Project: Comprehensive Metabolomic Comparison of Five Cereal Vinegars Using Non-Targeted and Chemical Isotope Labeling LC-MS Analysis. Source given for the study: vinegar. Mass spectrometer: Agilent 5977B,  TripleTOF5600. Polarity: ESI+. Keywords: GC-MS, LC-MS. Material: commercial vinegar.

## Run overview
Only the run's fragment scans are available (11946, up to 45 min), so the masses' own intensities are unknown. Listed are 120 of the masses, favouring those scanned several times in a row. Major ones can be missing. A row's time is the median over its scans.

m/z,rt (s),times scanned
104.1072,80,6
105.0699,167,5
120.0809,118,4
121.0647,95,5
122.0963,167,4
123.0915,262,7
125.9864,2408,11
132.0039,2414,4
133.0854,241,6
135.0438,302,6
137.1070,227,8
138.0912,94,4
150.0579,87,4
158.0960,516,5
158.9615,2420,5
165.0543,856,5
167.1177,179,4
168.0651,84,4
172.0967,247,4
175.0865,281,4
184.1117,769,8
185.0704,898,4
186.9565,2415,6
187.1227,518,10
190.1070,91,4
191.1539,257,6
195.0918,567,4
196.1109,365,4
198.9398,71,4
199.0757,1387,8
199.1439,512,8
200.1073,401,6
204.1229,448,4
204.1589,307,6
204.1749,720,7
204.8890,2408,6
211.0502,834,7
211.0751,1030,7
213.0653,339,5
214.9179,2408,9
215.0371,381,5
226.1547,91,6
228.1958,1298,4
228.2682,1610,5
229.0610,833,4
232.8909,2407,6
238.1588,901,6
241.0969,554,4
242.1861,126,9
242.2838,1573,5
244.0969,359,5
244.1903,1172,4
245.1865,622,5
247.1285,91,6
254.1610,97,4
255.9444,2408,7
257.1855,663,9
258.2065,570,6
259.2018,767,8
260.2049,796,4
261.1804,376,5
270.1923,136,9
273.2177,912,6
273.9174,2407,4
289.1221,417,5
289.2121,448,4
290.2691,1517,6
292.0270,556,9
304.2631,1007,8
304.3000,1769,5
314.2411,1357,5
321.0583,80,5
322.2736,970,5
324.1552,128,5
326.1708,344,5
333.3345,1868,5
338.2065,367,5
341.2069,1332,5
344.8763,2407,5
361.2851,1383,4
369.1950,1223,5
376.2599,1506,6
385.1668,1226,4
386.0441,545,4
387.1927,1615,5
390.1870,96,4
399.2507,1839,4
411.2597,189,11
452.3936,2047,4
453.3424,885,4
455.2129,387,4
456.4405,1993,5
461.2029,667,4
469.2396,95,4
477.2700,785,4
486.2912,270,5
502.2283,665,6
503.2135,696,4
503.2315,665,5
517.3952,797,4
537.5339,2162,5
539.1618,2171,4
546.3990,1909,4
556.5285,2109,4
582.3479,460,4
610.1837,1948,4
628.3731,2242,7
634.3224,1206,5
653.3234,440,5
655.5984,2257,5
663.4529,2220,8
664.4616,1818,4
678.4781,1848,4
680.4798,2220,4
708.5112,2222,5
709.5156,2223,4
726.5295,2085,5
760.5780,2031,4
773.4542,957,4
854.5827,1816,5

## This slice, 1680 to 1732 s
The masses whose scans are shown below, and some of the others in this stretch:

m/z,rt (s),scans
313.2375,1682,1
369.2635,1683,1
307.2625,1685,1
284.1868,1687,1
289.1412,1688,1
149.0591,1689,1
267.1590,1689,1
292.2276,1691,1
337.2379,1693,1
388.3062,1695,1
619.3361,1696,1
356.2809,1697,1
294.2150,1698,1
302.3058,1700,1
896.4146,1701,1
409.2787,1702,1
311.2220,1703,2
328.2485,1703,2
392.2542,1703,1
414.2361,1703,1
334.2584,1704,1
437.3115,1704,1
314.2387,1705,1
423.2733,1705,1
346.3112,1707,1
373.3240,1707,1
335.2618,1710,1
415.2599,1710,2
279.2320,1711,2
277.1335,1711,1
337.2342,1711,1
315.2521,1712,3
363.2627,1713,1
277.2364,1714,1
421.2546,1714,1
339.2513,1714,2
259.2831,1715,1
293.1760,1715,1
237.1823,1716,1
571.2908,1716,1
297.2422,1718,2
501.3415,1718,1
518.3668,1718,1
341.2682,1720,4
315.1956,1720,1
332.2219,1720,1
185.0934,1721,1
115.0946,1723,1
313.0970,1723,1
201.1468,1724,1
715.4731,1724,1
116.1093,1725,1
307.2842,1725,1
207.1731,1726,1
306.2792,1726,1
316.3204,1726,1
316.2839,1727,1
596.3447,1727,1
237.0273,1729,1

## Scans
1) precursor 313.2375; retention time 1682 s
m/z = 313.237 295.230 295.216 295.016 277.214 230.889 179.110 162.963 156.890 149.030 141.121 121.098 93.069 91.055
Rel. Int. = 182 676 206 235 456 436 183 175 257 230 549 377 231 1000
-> C18H33O4+; most likely C18H32O4 as [M+H]+. No structure assigned.

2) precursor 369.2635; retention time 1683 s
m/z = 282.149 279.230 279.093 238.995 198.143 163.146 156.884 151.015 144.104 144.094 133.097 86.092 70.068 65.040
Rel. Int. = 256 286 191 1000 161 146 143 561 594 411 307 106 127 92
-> By mass alone: 133.097 C5H13N2O2+, 65.040 C5H5+. Formula: undetermined. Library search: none.

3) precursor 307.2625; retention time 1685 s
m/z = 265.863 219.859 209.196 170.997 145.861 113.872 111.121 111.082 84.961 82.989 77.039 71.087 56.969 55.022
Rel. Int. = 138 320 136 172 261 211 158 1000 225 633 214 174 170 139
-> Tentative composition C20H35O2+.

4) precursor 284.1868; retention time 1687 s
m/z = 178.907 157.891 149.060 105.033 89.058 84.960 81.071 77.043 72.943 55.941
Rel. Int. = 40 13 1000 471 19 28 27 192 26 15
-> Ion formula C15H26NO4+; adduct and structure open. (p = 0.98).
Peak assignments:
- m/z 105.033 C7H5O+
- m/z 149.060 C9H9O2+

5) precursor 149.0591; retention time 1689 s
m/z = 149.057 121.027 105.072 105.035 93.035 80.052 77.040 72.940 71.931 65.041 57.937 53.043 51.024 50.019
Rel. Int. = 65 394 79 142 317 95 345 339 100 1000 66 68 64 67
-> Ion formula C9H9O2+; adduct and structure open. A better scan would help confirm this.

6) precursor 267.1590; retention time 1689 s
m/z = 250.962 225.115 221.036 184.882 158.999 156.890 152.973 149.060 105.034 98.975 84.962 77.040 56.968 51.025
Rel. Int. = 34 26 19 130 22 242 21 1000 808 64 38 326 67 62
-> Ion formula C15H23O4+; adduct and structure open. Another ion of the same compound would help confirm this. (p = 0.94).
Peak assignments:
- m/z 77.040 C6H5+
- m/z 105.034 C7H5O+
- m/z 149.060 C9H9O2+

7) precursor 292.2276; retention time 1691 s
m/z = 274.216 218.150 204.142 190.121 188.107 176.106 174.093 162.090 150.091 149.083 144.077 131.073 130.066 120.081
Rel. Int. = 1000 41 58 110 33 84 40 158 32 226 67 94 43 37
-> C18H30NO2+; most likely C18H29NO2 as [M+H]+. No structure assigned. (p = 0.89).
Peak assignments:
- m/z 130.066 C9H8N+
- m/z 149.083 C9H11NO+•
- m/z 176.106 C11H14NO+
- m/z 274.216 C18H28NO+ (loss of H2O)

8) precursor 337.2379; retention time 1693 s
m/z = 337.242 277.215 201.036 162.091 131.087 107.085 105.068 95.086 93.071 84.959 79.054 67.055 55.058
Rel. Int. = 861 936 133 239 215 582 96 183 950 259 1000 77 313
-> By mass alone: 95.086 C7H11+, 93.071 C7H9+, 79.054 C6H7+, 67.055 C5H7+. Formula: undetermined. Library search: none.

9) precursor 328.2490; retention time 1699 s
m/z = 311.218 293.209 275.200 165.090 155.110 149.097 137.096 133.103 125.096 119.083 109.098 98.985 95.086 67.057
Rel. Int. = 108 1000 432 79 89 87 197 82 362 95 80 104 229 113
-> Ion formula C18H34NO4+; adduct and structure open. A better scan would help confirm this.

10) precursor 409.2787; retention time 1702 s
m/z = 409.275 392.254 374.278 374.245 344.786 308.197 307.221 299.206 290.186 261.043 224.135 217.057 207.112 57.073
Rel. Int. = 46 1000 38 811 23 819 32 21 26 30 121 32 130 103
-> Tentative composition C21H37N4O4+. (p = 0.89).
Structure candidates for C21H33N3O4 [M+NH4]+, most likely first:
- 0.17 CC(C)(C)C(=O)Nc1cc(NC(=O)C(C)(C)C)c(O)c(NC(=O)C(C)(C)C)c1 (in silico)
- 0.83 other
Peak assignments:
- m/z 207.112 C11H15N2O2+
- m/z 308.197 C16H26N3O3+
- m/z 374.245 C21H32N3O3+ (loss of H2O + NH3)
- m/z 392.254 C21H34N3O4+ (loss of NH3)

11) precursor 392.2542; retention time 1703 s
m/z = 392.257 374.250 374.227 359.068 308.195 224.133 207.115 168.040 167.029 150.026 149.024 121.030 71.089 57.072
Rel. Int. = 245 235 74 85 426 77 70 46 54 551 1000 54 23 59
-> Tentative composition C21H34N3O4+. Another ion of the same compound would help confirm this.

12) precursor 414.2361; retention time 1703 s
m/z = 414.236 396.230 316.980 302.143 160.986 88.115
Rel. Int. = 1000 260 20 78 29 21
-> Tentative composition C21H33N3NaO4+. Another ion of the same compound would help confirm this.

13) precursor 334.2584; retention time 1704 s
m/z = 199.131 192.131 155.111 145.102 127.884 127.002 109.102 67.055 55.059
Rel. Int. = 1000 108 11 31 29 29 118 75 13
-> C17H36NO5+; most likely C17H32O5 as [M+NH4]+. No structure assigned. Much of the strong signal is not assigned to this ion.

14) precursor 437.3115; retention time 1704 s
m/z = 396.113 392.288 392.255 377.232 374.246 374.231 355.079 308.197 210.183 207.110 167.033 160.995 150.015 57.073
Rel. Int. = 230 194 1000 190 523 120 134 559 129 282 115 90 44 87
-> Mass differences fit C2H7N to 392.255. Formula candidates: C23H41N4O4+, score 0.14. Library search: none.

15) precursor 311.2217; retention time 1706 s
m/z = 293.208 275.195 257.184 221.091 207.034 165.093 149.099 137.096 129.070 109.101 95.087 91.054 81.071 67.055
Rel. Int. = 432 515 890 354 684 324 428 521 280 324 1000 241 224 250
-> C18H31O4+; most likely C18H30O4 as [M+H]+. No structure assigned.

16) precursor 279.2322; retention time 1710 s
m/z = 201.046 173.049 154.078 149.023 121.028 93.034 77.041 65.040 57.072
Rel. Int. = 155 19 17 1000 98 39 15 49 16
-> Tentative composition C18H31O2+. This spectrum alone may not be enough to confirm it. Much of the strong signal is not assigned to this ion.

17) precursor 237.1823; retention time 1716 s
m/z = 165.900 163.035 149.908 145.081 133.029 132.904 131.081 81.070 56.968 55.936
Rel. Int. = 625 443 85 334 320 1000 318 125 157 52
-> Formula: undetermined. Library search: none.

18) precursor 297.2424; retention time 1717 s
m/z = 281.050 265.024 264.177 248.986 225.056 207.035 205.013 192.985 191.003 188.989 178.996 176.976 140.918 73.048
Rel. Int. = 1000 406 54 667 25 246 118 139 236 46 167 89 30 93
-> Reads as siloxane background ion. (p = 0.95)

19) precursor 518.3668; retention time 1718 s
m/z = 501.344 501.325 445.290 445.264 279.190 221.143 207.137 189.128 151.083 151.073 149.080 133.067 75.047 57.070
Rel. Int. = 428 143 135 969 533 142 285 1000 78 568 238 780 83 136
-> Mass differences fit NH3 to 501.344. By mass alone: 57.070 C4H9+. Formula: undetermined. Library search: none.

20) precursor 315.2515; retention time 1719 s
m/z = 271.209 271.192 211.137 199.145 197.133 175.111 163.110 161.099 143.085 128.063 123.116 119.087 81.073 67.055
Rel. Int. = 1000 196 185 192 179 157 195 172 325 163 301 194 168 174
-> By mass alone: 67.055 C5H7+. Formula: undetermined. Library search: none.

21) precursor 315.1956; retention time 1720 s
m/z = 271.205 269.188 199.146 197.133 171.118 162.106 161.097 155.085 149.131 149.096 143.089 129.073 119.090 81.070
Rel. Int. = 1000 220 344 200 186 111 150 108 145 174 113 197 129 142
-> C20H27O3+; most likely C20H26O3 as [M+H]+. No structure assigned. (p = 0.73).
Peak assignments:
- m/z 81.070 C6H9+
- m/z 149.096 C10H13O+
- m/z 161.097 C11H13O+
- m/z 171.118 C13H15+
- m/z 197.133 C15H17+
- m/z 271.205 C19H27O+ (loss of CO2)

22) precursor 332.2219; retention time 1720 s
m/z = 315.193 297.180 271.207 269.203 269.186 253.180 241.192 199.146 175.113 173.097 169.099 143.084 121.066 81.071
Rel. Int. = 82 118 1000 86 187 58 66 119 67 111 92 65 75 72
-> Tentative composition C20H30NO3+. A better scan would help confirm this. (p = 0.72).
Peak assignments:
- m/z 81.071 C6H9+
- m/z 121.066 C8H9O+
- m/z 173.097 C12H13O+
- m/z 253.180 C15H25O3+ (loss of C5H5N)
- m/z 271.207 C19H27O+ (loss of CH3NO2)

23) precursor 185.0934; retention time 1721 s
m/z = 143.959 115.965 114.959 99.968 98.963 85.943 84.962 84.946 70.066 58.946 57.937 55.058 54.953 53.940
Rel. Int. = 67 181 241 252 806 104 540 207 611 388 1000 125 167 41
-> Reads as inorganic or metal-containing ion. (p = 0.80)

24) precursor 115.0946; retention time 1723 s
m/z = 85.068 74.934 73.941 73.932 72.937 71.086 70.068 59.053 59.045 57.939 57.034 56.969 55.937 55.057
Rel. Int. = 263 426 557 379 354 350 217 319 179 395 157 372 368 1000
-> Formula: undetermined. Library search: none.

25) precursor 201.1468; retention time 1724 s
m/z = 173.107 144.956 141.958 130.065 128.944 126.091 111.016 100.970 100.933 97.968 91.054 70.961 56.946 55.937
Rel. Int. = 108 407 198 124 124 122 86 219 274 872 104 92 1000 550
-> Reads as inorganic or metal-containing ion. (p = 0.80)

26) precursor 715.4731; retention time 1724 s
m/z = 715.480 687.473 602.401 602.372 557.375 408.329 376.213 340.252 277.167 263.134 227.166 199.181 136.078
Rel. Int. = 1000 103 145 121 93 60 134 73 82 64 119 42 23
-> Likely Thermoactinoamide A, CCC(C)C1NC(=O)C(CC(C)C)NC(=O)C(CC(C)C)NC(=O)C(CC(C)C)NC(=O)C(C(C)C)NC(=O)C(Cc2ccc(O)cc2)NC1=O or a close isomer (C38H62N6O7, [M+H]+). (p = 0.74).
Structure candidates for C38H62N6O7 [M+H]+, most likely first:
- 0.36 Thermoactinoamide A, CCC(C)C1NC(=O)C(CC(C)C)NC(=O)C(CC(C)C)NC(=O)C(CC(C)C)NC(=O)C(C(C)C)NC(=O)C(Cc2ccc(O)cc2)NC1=O
- 0.64 other
Peak assignments:
- m/z 199.181 C11H23N2O+
- m/z 227.166 C16H21N+•
- m/z 263.134 C9H19N4O5+
- m/z 408.329 C28H42NO+
- m/z 602.372 C35H48N5O4+
- m/z 602.401 C33H54N4O6+•
- m/z 715.480 precursor

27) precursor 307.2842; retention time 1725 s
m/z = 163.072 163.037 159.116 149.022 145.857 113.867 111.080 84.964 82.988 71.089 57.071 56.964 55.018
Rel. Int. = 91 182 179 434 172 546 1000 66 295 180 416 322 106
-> By mass alone: 57.071 C4H9+, 55.018 C3H3O+. Formula: undetermined. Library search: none.

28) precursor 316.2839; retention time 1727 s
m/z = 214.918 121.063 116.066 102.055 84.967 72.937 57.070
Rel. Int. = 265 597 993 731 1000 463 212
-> Ion formula C18H38NO3+; adduct and structure open. A better scan would help confirm this.

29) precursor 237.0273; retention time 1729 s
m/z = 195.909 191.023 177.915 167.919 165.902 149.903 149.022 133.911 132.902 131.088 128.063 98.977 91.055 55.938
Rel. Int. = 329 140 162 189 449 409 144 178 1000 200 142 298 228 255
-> Mass differences fit CH2O2 to 191.023. Formula: undetermined. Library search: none.

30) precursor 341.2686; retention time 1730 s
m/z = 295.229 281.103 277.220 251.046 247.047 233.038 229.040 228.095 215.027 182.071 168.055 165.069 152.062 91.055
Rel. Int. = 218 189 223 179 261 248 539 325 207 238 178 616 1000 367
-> Tentative composition C20H37O4+. Another ion of the same compound would help confirm this.

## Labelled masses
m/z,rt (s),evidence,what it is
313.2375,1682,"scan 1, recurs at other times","probably C18H32O4 [M+H]+ (perhaps background, or a peak's tail)"
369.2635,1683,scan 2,unassigned
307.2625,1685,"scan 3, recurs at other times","tentatively C20H35O2+ (perhaps background, or a peak's tail)"
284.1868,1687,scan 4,C15H26NO4+
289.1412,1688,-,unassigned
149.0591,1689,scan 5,probably C9H9O2+
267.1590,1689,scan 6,probably C15H23O4+
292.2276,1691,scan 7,probably C18H29NO2 [M+H]+
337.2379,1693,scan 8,unassigned
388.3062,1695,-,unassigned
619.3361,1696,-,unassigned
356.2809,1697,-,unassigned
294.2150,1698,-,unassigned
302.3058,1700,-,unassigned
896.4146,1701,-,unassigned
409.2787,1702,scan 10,tentatively C21H37N4O4+
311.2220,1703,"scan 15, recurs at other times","probably C18H30O4 [M+H]+ (perhaps background, or a peak's tail)"
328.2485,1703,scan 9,probably C18H34NO4+
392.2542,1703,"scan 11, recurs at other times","tentatively C21H34N3O4+ (perhaps background, or a peak's tail)"
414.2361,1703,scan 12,tentatively C21H33N3NaO4+
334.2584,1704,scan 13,probably C17H32O5 [M+NH4]+ (the spectrum may be mixed)
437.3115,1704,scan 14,unassigned
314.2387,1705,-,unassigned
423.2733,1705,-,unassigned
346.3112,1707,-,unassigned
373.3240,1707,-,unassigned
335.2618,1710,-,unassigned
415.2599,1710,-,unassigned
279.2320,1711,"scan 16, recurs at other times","tentatively C18H31O2+ (the spectrum may be mixed) (perhaps background, or a peak's tail)"
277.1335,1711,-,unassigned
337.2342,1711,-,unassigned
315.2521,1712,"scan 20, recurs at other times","unassigned (perhaps background, or a peak's tail)"
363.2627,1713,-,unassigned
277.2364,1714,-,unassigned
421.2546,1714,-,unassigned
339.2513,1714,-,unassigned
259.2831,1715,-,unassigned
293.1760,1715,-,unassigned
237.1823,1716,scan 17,unassigned
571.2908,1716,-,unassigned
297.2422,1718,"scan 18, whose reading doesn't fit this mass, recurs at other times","unassigned (perhaps background, or a peak's tail)"
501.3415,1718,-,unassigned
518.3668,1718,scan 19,unassigned
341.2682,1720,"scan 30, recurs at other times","tentatively C20H37O4+ (perhaps background, or a peak's tail)"
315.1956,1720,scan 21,probably C20H26O3 [M+H]+
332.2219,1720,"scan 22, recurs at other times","tentatively C20H30NO3+ (perhaps background, or a peak's tail)"
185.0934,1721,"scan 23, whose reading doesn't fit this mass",unassigned
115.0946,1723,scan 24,unassigned
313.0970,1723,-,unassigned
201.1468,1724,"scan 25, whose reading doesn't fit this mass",unassigned
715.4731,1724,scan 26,"likely Thermoactinoamide A or an isomer, C38H62N6O7 [M+H]+"
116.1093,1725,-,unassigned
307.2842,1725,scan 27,unassigned
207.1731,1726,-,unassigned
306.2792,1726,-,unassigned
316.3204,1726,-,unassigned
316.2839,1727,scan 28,probably C18H38NO3+
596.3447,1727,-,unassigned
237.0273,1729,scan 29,unassigned